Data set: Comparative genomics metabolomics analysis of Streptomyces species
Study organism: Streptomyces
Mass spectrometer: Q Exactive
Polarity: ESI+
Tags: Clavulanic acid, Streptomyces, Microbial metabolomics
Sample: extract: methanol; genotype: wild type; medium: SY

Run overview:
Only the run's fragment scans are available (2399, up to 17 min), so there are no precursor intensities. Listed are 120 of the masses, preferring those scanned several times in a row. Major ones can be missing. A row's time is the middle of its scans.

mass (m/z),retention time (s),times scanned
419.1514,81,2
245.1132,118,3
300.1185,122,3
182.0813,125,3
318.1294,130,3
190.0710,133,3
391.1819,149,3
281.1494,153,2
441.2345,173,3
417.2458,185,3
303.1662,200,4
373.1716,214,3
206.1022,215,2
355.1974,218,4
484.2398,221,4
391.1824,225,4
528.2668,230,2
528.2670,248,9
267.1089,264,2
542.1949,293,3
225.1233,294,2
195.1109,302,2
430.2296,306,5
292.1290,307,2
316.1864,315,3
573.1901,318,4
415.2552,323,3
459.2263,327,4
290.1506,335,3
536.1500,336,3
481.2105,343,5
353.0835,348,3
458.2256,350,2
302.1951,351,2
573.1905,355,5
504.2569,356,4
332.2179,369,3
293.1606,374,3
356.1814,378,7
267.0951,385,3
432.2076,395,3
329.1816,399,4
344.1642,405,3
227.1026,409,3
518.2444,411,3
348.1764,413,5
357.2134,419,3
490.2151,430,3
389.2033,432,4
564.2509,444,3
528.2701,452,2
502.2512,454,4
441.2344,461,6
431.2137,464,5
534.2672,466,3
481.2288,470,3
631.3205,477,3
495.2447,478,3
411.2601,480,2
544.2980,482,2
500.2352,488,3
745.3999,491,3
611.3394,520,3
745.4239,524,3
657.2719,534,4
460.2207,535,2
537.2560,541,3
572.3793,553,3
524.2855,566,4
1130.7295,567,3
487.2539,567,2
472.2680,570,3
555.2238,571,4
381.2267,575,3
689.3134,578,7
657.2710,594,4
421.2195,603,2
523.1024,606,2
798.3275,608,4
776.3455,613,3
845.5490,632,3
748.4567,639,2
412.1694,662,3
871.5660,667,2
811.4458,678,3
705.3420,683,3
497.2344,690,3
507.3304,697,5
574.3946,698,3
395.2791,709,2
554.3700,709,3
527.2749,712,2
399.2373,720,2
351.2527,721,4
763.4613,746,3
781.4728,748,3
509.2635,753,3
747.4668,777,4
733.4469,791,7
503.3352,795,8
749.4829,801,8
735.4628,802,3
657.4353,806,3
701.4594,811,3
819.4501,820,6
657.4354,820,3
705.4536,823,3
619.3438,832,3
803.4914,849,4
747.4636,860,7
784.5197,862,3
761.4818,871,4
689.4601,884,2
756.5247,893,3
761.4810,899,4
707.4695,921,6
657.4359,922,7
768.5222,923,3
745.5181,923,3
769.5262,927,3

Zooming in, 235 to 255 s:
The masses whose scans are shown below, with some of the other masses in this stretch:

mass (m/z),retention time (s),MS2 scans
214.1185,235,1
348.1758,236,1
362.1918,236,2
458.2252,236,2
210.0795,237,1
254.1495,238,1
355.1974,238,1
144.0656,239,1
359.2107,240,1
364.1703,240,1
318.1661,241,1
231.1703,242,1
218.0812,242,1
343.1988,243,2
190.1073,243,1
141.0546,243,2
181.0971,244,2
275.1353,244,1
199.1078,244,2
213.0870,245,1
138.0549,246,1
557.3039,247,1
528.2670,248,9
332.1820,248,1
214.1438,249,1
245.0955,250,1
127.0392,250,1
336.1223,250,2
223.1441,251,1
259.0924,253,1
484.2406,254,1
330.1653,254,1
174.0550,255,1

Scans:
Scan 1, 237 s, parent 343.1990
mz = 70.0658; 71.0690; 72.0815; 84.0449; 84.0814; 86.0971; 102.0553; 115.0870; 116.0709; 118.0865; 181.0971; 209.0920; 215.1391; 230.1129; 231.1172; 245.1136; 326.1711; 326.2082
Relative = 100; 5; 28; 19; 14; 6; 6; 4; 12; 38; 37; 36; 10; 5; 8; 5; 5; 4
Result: Likely formula C15H26N4O5 ([M+H]+, ion C15H27N4O5+).
Peak assignments: m/z 70.0658 C4H8N+; m/z 72.0815 C4H10N+; m/z 84.0449 C4H6NO+; m/z 84.0814 C5H10N+; m/z 86.0971 C5H12N+; m/z 102.0553 C4H8NO2+; m/z 115.0870 C5H11N2O+; m/z 116.0709 C5H10NO2+; m/z 118.0865 C5H12NO2+; m/z 181.0971 C9H13N2O2+ (loss of C6H14N2O3); m/z 209.0920 C10H13N2O3+ (loss of C5H14N2O2); m/z 215.1391 C10H19N2O3+ (loss of C5H8N2O2); m/z 245.1136 C10H17N2O5+ (loss of C5H10N2); m/z 326.1711 C15H24N3O5+ (loss of NH3)

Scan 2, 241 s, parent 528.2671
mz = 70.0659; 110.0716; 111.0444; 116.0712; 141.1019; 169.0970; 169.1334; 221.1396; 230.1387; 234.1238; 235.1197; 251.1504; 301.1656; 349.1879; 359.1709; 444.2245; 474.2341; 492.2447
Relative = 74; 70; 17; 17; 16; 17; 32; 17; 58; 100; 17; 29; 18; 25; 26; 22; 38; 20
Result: Likely formula C23H37N5O9 ([M+H]+, ion C23H38N5O9+). A better scan would help confirm this.
Peak assignments: m/z 70.0659 C4H8N+; m/z 110.0716 C5H8N3+; m/z 111.0444 C6H7O2+; m/z 116.0712 C5H10NO2+; m/z 141.1019 C7H13N2O+; m/z 169.0970 C8H13N2O2+; m/z 169.1334 C9H17N2O+; m/z 230.1387 C11H20NO4+; m/z 234.1238 C12H16N3O2+; m/z 235.1197 C11H15N4O2+; m/z 349.1879 C17H25N4O4+ (loss of C6H13NO5); m/z 359.1709 C17H27O8+ (loss of C6H11N5O); m/z 474.2341 C20H34N4O9+•
Candidates for C23H37N5O9 [M+H]+, with the chance of each: 0.12 CC(C)CC(NCC(=O)C(O)C(O)C(O)CO)C(=O)NC(Cc1cnc[nH]1)C(=O)N1CCCC1C(=O)O (in silico); 0.88 none of these

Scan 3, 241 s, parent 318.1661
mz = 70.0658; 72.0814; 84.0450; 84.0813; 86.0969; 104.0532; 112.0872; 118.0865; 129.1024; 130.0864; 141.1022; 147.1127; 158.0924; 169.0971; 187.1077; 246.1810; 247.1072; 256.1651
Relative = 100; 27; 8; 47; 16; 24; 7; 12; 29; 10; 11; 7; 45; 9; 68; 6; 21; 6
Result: Best ion formula, uncertain: C13H24N3O6+. Class: Carboxylic acids and derivatives.
Peak assignments: m/z 70.0658 C4H8N+; m/z 72.0814 C4H10N+; m/z 84.0450 C4H6NO+; m/z 84.0813 C5H10N+; m/z 86.0969 C5H12N+; m/z 112.0872 C5H10N3+; m/z 118.0865 C5H12NO2+; m/z 129.1024 C6H13N2O+ (loss of C7H11NO5); m/z 130.0864 C6H12NO2+ (loss of C7H12N2O4); m/z 141.1022 C7H13N2O+ (loss of C6H11NO5); m/z 147.1127 C6H15N2O2+ (loss of C7H9NO4); m/z 158.0924 C6H12N3O2+ (loss of C7H12O4); m/z 169.0971 C8H13N2O2+ (loss of C5H11NO4); m/z 187.1077 C8H15N2O3+ (loss of C5H9NO3); m/z 246.1810 C11H24N3O3+ (loss of C2O3); m/z 247.1072 C13H15N2O3+; m/z 256.1651 C12H22N3O3+ (loss of CH2O3)

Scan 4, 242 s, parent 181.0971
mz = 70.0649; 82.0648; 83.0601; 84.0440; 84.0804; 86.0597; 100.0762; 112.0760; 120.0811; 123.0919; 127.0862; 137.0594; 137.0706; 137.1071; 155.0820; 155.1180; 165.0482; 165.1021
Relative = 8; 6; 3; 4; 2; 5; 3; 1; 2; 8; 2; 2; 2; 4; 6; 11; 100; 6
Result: Best ion formula, uncertain: C9H13N2O2+. Some main peaks are unassigned, so the spectrum may be mixed.

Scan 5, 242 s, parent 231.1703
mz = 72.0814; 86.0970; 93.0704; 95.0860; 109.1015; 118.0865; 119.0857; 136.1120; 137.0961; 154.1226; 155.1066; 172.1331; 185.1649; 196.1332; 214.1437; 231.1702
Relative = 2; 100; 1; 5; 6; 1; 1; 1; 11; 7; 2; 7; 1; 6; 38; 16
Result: Likely formula C11H22N2O3 ([M+H]+, ion C11H23N2O3+).
Peak assignments: m/z 86.0970 C5H12N+ (loss of C6H11NO3); m/z 95.0860 C7H11+ (loss of C4H12N2O3); m/z 109.1015 C8H13+ (loss of C3H10N2O3); m/z 137.0961 C9H13O+; m/z 154.1226 C9H16NO+ (loss of C2H7NO2); m/z 172.1331 C9H18NO2+ (loss of C2H5NO); m/z 196.1332 C11H18NO2+ (loss of H2O + NH3); m/z 214.1437 C11H20NO3+ (loss of NH3); m/z 231.1702 C11H23N2O3+ (precursor)

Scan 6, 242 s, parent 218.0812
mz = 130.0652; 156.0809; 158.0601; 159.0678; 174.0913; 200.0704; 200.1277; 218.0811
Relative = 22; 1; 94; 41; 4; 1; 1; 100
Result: Likely formula C12H11NO3 ([M+H]+, ion C12H12NO3+).
Peak assignments: m/z 130.0652 C9H8N+ (loss of C3H4O3); m/z 158.0601 C10H8NO+ (loss of C2H4O2); m/z 159.0678 C10H9NO+•; m/z 174.0913 C11H12NO+ (loss of CO2); m/z 218.0811 C12H12NO3+ (precursor)

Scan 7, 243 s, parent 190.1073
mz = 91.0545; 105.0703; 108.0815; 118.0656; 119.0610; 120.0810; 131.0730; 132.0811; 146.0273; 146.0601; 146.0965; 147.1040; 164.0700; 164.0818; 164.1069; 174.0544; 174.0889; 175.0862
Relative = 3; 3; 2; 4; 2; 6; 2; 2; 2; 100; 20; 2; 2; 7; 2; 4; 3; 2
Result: Best ion formula, uncertain: C8H16NO4+. Some main peaks are unassigned, so the spectrum may be mixed.

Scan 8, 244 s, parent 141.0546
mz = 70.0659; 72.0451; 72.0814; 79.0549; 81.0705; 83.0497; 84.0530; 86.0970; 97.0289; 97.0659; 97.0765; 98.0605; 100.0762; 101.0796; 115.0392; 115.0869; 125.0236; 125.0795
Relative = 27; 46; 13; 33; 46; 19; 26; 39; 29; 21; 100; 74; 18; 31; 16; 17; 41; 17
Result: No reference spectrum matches. No formula scored well. Mass differences fit CO2 to 97.0659. Low-mass fragments fit 125.0236 C6H5O3+, 115.0392 C5H7O3+, 97.0289 C5H5O2+, 83.0497 C5H7O+.

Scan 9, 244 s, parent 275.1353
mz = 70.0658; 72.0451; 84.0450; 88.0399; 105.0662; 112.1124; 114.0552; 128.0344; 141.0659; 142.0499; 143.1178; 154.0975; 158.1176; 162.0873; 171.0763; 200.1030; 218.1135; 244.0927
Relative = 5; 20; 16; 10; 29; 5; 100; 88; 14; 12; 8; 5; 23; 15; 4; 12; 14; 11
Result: Likely formula C10H18N4O5 ([M+H]+, ion C10H19N4O5+). A better scan would help confirm this.
Peak assignments: m/z 70.0658 C4H8N+; m/z 72.0451 C3H6NO+; m/z 84.0450 C4H6NO+ (loss of C6H13N3O4); m/z 88.0399 C3H6NO2+ (loss of C7H13N3O3); m/z 105.0662 C3H9N2O2+ (loss of C7H10N2O3); m/z 112.1124 C7H14N+ (loss of C3H5N3O5); m/z 114.0552 C5H8NO2+ (loss of C5H11N3O3); m/z 128.0344 C5H6NO3+ (loss of C5H13N3O2); m/z 141.0659 C6H9N2O2+ (loss of C4H10N2O3); m/z 142.0499 C6H8NO3+ (loss of C4H11N3O2); m/z 143.1178 C7H15N2O+ (loss of C3H4N2O4); m/z 154.0975 C7H12N3O+ (loss of C3H7NO4); m/z 158.1176 C8H16NO2+ (loss of C2H3N3O3); m/z 162.0873 C5H12N3O3+ (loss of C5H7NO2); m/z 171.0763 C7H11N2O3+ (loss of C3H8N2O2); m/z 200.1030 C8H14N3O3+ (loss of C2H5NO2); m/z 218.1135 C8H16N3O4+ (loss of C2H3NO); m/z 244.0927 C9H14N3O5+ (loss of CH5N)

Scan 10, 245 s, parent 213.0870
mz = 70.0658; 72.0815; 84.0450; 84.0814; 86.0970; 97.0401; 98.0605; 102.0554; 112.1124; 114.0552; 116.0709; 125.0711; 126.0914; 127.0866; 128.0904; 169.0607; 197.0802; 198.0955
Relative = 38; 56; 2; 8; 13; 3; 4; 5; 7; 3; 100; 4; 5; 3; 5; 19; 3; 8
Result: Likely formula C9H12N2O4 ([M+H]+, ion C9H13N2O4+). Class: Carboxylic acids and derivatives.
Peak assignments: m/z 70.0658 C4H8N+ (loss of C5H5NO4); m/z 72.0815 C4H10N+ (loss of C5H3NO4); m/z 84.0814 C5H10N+ (loss of C4H3NO4); m/z 102.0554 C4H8NO2+ (loss of C5H5NO2); m/z 116.0709 C5H10NO2+ (loss of C4H3NO2); m/z 125.0711 C6H9N2O+ (loss of C3H4O3); m/z 126.0914 C7H12NO+ (loss of C2HNO3); m/z 169.0607 C7H9N2O3+ (loss of C2H4O)

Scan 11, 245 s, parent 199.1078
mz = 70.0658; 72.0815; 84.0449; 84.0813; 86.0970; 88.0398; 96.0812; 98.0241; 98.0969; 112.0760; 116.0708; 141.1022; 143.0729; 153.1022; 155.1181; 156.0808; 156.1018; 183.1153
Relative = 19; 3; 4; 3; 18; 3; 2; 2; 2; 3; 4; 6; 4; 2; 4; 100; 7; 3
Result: Best ion formula, uncertain: C9H15N2O3+. Some main peaks are unassigned, so the spectrum may be mixed.

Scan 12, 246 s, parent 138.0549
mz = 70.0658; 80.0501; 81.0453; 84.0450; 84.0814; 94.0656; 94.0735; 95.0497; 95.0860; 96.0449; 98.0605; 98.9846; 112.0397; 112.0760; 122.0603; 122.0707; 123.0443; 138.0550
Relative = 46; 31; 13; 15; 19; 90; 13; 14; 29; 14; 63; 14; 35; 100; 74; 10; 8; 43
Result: The ion is C7H8NO2+.
Peak assignments: m/z 80.0501 C5H6N+ (loss of C2H2O2); m/z 84.0450 C4H6NO+ (loss of C3H2O); m/z 94.0656 C6H8N+ (loss of CO2); m/z 95.0497 C6H7O+ (loss of HNCO); m/z 96.0449 C5H6NO+ (loss of C2H2O); m/z 112.0397 C5H6NO2+ (loss of C2H2); m/z 138.0550 C7H8NO2+ (precursor)

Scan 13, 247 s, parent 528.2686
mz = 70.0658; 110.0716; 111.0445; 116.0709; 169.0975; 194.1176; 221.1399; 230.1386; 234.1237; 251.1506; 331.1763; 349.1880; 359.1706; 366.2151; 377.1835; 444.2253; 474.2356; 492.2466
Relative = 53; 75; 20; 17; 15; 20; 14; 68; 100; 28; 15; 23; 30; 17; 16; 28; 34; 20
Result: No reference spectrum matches. No formula scored well. Low-mass fragments fit 169.0975 C8H13N2O2+, 116.0709 C5H10NO2+, 111.0445 C6H7O2+, 110.0716 C5H8N3+.

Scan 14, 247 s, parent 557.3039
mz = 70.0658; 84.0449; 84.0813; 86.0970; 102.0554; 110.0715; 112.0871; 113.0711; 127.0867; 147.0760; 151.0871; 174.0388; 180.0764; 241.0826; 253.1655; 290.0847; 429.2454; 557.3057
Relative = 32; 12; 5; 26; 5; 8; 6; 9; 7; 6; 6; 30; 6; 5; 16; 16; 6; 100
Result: Best ion formula, uncertain: C23H41N8O8+.
Peak assignments: m/z 70.0658 C4H8N+; m/z 84.0449 C4H6NO+; m/z 84.0813 C5H10N+; m/z 86.0970 C5H12N+; m/z 102.0554 C4H8NO2+; m/z 110.0715 C5H8N3+; m/z 112.0871 C5H10N3+; m/z 113.0711 C5H9N2O+; m/z 127.0867 C6H11N2O+; m/z 147.0760 C5H11N2O3+; m/z 151.0871 C8H11N2O+; m/z 174.0388 C4H6N4O4+•; m/z 180.0764 C8H10N3O2+; m/z 241.0826 C10H13N2O5+; m/z 290.0847 C7H12N7O6+; m/z 429.2454 C18H33N6O6+ (loss of C5H8N2O2); m/z 557.3057 C23H41N8O8+ (precursor)

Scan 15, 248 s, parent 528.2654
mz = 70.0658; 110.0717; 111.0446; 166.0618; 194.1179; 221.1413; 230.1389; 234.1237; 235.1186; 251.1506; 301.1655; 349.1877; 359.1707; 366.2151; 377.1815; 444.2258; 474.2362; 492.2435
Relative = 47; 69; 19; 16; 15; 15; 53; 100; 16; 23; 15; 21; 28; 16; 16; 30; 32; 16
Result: Likely formula C23H37N5O9 ([M+H]+, ion C23H38N5O9+).
Peak assignments: m/z 70.0658 C4H8N+; m/z 110.0717 C5H8N3+; m/z 111.0446 C6H7O2+; m/z 166.0618 C7H8N3O2+; m/z 194.1179 C11H16NO2+; m/z 221.1413 C13H19NO2+•; m/z 230.1389 C11H20NO4+; m/z 234.1237 C12H16N3O2+; m/z 251.1506 C12H19N4O2+; m/z 349.1877 C17H25N4O4+ (loss of C6H13NO5); m/z 359.1707 C17H27O8+ (loss of C6H11N5O); m/z 366.2151 C17H28N5O4+ (loss of C6H10O5); m/z 444.2258 C22H30N5O5+; m/z 474.2362 C23H32N5O6+ (loss of 3 H2O)
Candidates for C23H37N5O9 [M+H]+, with the chance of each: 0.17 CC(C)CC(NCC(=O)C(O)C(O)C(O)CO)C(=O)NC(Cc1cnc[nH]1)C(=O)N1CCCC1C(=O)O (in silico); 0.03 CCC(C)C(NCC(=O)C(O)C(O)C(O)CO)C(=O)NC(Cc1cnc[nH]1)C(=O)N1CCCC1C(=O)O (in silico); 0.80 none of these

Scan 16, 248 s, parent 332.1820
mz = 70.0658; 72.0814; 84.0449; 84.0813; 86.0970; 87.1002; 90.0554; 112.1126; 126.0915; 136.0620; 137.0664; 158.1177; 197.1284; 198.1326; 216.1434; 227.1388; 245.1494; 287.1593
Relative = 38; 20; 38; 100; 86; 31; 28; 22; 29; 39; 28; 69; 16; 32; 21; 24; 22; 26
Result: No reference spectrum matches. Candidate ion formulas, none certain: C14H26N3O6+, score 0.26. Low-mass fragments fit 158.1177 C8H16NO2+, 136.0620 C5H6N5+, 126.0915 C7H12NO+, 112.1126 C7H14N+, 90.0554 C3H8NO2+, 86.0970 C5H12N+, 84.0813 C5H10N+, 84.0449 C4H6NO+, 72.0814 C4H10N+.

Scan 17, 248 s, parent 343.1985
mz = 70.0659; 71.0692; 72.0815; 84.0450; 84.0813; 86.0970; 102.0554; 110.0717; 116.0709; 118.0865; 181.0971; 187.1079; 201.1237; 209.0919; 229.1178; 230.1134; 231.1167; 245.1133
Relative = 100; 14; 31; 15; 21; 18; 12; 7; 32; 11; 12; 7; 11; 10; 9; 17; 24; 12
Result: Likely formula C15H26N4O5 ([M+H]+, ion C15H27N4O5+).
Peak assignments: m/z 70.0659 C4H8N+; m/z 72.0815 C4H10N+; m/z 84.0450 C4H6NO+; m/z 84.0813 C5H10N+; m/z 86.0970 C5H12N+; m/z 102.0554 C4H8NO2+; m/z 110.0717 C5H8N3+; m/z 116.0709 C5H10NO2+; m/z 118.0865 C5H12NO2+; m/z 181.0971 C9H13N2O2+ (loss of C6H14N2O3); m/z 187.1079 C8H15N2O3+ (loss of C7H12N2O2); m/z 201.1237 C9H17N2O3+ (loss of C6H10N2O2); m/z 209.0919 C10H13N2O3+ (loss of C5H14N2O2); m/z 229.1178 C10H17N2O4+ (loss of C5H10N2O); m/z 230.1134 C9H16N3O4+ (loss of C6H11NO); m/z 245.1133 C10H17N2O5+ (loss of C5H10N2)

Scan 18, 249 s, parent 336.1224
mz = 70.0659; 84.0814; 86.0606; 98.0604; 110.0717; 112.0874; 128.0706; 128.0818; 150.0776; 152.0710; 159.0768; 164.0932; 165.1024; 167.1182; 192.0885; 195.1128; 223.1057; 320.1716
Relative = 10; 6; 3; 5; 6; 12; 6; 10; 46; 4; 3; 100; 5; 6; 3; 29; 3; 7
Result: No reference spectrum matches. Candidate ion formulas, none certain: C15H19ClN5O2+, score 0.09. Low-mass fragments fit 167.1182 C9H15N2O+, 164.0932 C7H10N5+, 150.0776 C6H8N5+, 128.0818 C5H10N3O+, 128.0706 C6H10NO2+, 112.0874 C5H10N3+, 110.0717 C5H8N3+, 98.0604 C5H8NO+, 84.0814 C5H10N+.

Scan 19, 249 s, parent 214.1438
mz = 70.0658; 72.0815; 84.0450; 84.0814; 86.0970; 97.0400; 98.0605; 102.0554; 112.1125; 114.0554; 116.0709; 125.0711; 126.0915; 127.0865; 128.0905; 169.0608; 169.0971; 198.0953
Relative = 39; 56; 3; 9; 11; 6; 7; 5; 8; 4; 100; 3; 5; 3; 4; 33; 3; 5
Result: Likely formula C11H19NO3 ([M+H]+, ion C11H20NO3+). Class: Carboxylic acids and derivatives.
Peak assignments: m/z 70.0658 C4H8N+ (loss of C7H12O3); m/z 72.0815 C4H10N+ (loss of C7H10O3); m/z 84.0814 C5H10N+ (loss of C6H10O3); m/z 86.0970 C5H12N+ (loss of C6H8O3); m/z 98.0605 C5H8NO+ (loss of C6H12O2); m/z 102.0554 C4H8NO2+ (loss of C7H12O); m/z 112.1125 C7H14N+ (loss of C4H6O3); m/z 114.0554 C5H8NO2+ (loss of C6H12O); m/z 116.0709 C5H10NO2+ (loss of C6H10O); m/z 126.0915 C7H12NO+ (loss of C4H8O2)

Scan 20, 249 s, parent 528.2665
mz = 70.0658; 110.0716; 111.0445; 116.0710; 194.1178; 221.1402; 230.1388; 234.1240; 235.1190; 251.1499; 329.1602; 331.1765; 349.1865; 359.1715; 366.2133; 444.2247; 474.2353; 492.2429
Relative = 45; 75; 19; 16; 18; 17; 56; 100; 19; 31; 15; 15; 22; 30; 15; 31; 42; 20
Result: Likely formula C23H37N5O9 ([M+H]+, ion C23H38N5O9+).
Peak assignments: m/z 70.0658 C4H8N+; m/z 110.0716 C5H8N3+; m/z 111.0445 C6H7O2+; m/z 116.0710 C5H10NO2+; m/z 194.1178 C11H16NO2+; m/z 221.1402 C11H17N4O+; m/z 230.1388 C11H20NO4+; m/z 234.1240 C12H16N3O2+; m/z 329.1602 C16H25O7+ (loss of C7H13N5O2); m/z 349.1865 C16H29O8+ (loss of C7H9N5O); m/z 359.1715 C17H27O8+ (loss of C6H11N5O); m/z 474.2353 C23H32N5O6+ (loss of 3 H2O)
Candidates for C23H37N5O9 [M+H]+, with the chance of each: 0.17 CC(C)CC(NCC(=O)C(O)C(O)C(O)CO)C(=O)NC(Cc1cnc[nH]1)C(=O)N1CCCC1C(=O)O (in silico); 0.03 CCC(C)C(NCC(=O)C(O)C(O)C(O)CO)C(=O)NC(Cc1cnc[nH]1)C(=O)N1CCCC1C(=O)O (in silico); 0.80 none of these

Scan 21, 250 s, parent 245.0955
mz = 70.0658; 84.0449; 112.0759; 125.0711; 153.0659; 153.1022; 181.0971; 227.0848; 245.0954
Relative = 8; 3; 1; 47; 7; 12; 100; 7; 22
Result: Likely formula C10H16N2O3S ([M+H]+, ion C10H17N2O3S+).
Peak assignments: m/z 70.0658 C4H8N+ (loss of C6H9NO3S); m/z 125.0711 C6H9N2O+ (loss of C4H8O2S); m/z 153.0659 C7H9N2O2+ (loss of C3H8OS); m/z 153.1022 C8H13N2O+ (loss of C2H4O2S); m/z 181.0971 C9H13N2O2+ (loss of CH4OS); m/z 227.0848 C10H15N2O2S+ (loss of H2O); m/z 245.0954 C10H17N2O3S+ (precursor)
Candidates for C10H16N2O3S [M+H]+, with the chance of each: 0.49 Cyclo(L-Pro-OMet), C[S+]([O-])CCC1NC(=O)C2CCCN2C1=O; 0.51 none of these

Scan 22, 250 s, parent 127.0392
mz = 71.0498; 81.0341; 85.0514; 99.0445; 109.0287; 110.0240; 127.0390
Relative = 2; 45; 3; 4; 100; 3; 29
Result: The ion is C6H7O3+.
Peak assignments: m/z 81.0341 C5H5O+ (loss of CH2O2); m/z 109.0287 C6H5O2+ (loss of H2O); m/z 127.0390 C6H7O3+ (precursor)

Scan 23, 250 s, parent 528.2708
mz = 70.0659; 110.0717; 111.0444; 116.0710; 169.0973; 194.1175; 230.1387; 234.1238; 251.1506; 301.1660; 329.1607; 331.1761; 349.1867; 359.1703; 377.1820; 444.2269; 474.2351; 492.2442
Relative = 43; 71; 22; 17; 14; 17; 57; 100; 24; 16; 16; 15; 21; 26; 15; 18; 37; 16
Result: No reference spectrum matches. No formula scored well. Low-mass fragments fit 169.0973 C8H13N2O2+, 116.0710 C5H10NO2+, 111.0444 C6H7O2+, 110.0717 C5H8N3+.

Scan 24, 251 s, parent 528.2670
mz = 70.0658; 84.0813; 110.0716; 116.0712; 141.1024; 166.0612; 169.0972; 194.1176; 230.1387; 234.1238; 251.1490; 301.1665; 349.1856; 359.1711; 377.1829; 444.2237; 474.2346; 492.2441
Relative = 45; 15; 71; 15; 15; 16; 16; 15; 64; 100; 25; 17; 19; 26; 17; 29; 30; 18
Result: Likely formula C23H37N5O9 ([M+H]+, ion C23H38N5O9+).
Peak assignments: m/z 70.0658 C4H8N+; m/z 84.0813 C5H10N+; m/z 110.0716 C5H8N3+; m/z 116.0712 C5H10NO2+; m/z 141.1024 C7H13N2O+; m/z 166.0612 C7H8N3O2+; m/z 169.0972 C8H13N2O2+; m/z 194.1176 C11H16NO2+; m/z 230.1387 C11H20NO4+; m/z 234.1238 C12H16N3O2+; m/z 251.1490 C11H23O6+; m/z 301.1665 C16H21N4O2+; m/z 349.1856 C16H29O8+ (loss of C7H9N5O); m/z 359.1711 C17H27O8+ (loss of C6H11N5O); m/z 377.1829 C18H25N4O5+ (loss of C5H13NO4); m/z 474.2346 C23H32N5O6+ (loss of 3 H2O)
Candidates for C23H37N5O9 [M+H]+, with the chance of each: 0.17 CC(C)CC(NCC(=O)C(O)C(O)C(O)CO)C(=O)NC(Cc1cnc[nH]1)C(=O)N1CCCC1C(=O)O (in silico); 0.03 CCC(C)C(NCC(=O)C(O)C(O)C(O)CO)C(=O)NC(Cc1cnc[nH]1)C(=O)N1CCCC1C(=O)O (in silico); 0.80 none of these

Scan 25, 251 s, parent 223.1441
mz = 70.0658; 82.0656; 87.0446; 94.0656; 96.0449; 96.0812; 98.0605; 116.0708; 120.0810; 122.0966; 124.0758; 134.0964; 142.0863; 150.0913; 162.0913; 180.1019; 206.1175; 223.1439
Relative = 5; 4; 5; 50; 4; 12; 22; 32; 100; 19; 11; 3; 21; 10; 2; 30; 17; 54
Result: The ion is C12H19N2O2+.
Peak assignments: m/z 70.0658 C4H8N+ (loss of C8H11NO2); m/z 87.0446 C4H7O2+ (loss of C8H12N2); m/z 94.0656 C6H8N+ (loss of C6H11NO2); m/z 96.0812 C6H10N+ (loss of C6H9NO2); m/z 98.0605 C5H8NO+ (loss of C7H11NO); m/z 116.0708 C5H10NO2+ (loss of C7H9N); m/z 120.0810 C8H10N+ (loss of C4H9NO2); m/z 122.0966 C8H12N+ (loss of C4H7NO2); m/z 124.0758 C7H10NO+ (loss of C5H9NO); m/z 142.0863 C7H12NO2+ (loss of C5H7N); m/z 150.0913 C9H12NO+ (loss of C3H7NO); m/z 180.1019 C10H14NO2+ (loss of C2H5N); m/z 206.1175 C12H16NO2+ (loss of NH3); m/z 223.1439 C12H19N2O2+ (precursor)

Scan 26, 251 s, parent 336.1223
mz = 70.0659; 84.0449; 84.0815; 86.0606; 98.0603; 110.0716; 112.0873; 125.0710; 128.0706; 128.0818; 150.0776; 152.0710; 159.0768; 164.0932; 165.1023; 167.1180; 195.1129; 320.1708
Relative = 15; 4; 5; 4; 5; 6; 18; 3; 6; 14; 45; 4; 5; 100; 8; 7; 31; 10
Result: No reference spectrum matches. No formula scored well. Low-mass fragments fit 167.1180 C9H15N2O+, 165.1023 C9H13N2O+, 164.0932 C7H10N5+, 159.0768 C6H11N2O3+, 150.0776 C6H8N5+, 128.0818 C5H10N3O+, 128.0706 C6H10NO2+, 112.0873 C5H10N3+, 110.0716 C5H8N3+, 98.0603 C5H8NO+.

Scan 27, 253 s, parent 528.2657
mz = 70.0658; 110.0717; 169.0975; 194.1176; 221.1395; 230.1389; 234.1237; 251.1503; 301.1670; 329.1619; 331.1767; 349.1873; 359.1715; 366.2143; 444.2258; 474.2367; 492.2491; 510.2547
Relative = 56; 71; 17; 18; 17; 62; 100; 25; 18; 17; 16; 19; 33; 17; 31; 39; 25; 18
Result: Likely formula C23H37N5O9 ([M+H]+, ion C23H38N5O9+).
Peak assignments: m/z 70.0658 C4H8N+; m/z 110.0717 C5H8N3+; m/z 169.0975 C8H13N2O2+; m/z 194.1176 C11H16NO2+; m/z 230.1389 C11H20NO4+; m/z 234.1237 C12H16N3O2+; m/z 301.1670 C16H21N4O2+; m/z 329.1619 C19H23NO4+•; m/z 359.1715 C17H27O8+ (loss of C6H11N5O); m/z 366.2143 C17H28N5O4+ (loss of C6H10O5); m/z 444.2258 C22H30N5O5+; m/z 474.2367 C23H32N5O6+ (loss of 3 H2O)
Candidates for C23H37N5O9 [M+H]+, with the chance of each: 0.17 CC(C)CC(NCC(=O)C(O)C(O)C(O)CO)C(=O)NC(Cc1cnc[nH]1)C(=O)N1CCCC1C(=O)O (in silico); 0.03 CCC(C)C(NCC(=O)C(O)C(O)C(O)CO)C(=O)NC(Cc1cnc[nH]1)C(=O)N1CCCC1C(=O)O (in silico); 0.80 none of these

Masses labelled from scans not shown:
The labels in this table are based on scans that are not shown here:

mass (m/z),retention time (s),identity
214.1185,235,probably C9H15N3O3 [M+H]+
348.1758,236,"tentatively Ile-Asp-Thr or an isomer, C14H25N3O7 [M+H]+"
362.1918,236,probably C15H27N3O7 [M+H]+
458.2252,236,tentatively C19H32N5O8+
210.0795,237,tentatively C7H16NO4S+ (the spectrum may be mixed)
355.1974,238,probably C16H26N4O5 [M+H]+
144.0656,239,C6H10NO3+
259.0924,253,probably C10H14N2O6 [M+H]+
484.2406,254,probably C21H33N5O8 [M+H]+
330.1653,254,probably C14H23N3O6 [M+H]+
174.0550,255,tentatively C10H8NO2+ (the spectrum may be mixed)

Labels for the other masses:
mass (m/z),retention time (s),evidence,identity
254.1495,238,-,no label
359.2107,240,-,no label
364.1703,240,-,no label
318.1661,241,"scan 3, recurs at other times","tentatively C13H24N3O6+ (perhaps background, or a peak's tail)"
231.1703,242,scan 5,probably C11H22N2O3 [M+H]+
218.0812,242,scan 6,probably C12H11NO3 [M+H]+
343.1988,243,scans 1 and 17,probably C15H26N4O5 [M+H]+
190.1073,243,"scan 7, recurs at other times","tentatively C8H16NO4+ (the spectrum may be mixed) (perhaps background, or a peak's tail)"
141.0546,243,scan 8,no label
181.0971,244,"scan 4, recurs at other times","tentatively C9H13N2O2+ (the spectrum may be mixed) (perhaps background, or a peak's tail)"
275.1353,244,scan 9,probably C10H18N4O5 [M+H]+
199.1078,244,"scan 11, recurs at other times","tentatively C9H15N2O3+ (the spectrum may be mixed) (perhaps background, or a peak's tail)"
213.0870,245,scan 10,probably C9H12N2O4 [M+H]+
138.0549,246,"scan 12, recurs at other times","C7H8NO2+ (perhaps background, or a peak's tail)"
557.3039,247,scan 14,tentatively C23H41N8O8+
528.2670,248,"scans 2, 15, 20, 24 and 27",probably C23H37N5O9 [M+H]+
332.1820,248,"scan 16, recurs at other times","no label (perhaps background, or a peak's tail)"
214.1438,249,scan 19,probably C11H19NO3 [M+H]+
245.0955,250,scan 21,probably C10H16N2O3S [M+H]+
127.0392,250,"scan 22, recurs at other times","C6H7O3+ (perhaps background, or a peak's tail)"
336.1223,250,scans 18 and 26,no label
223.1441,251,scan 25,C12H19N2O2+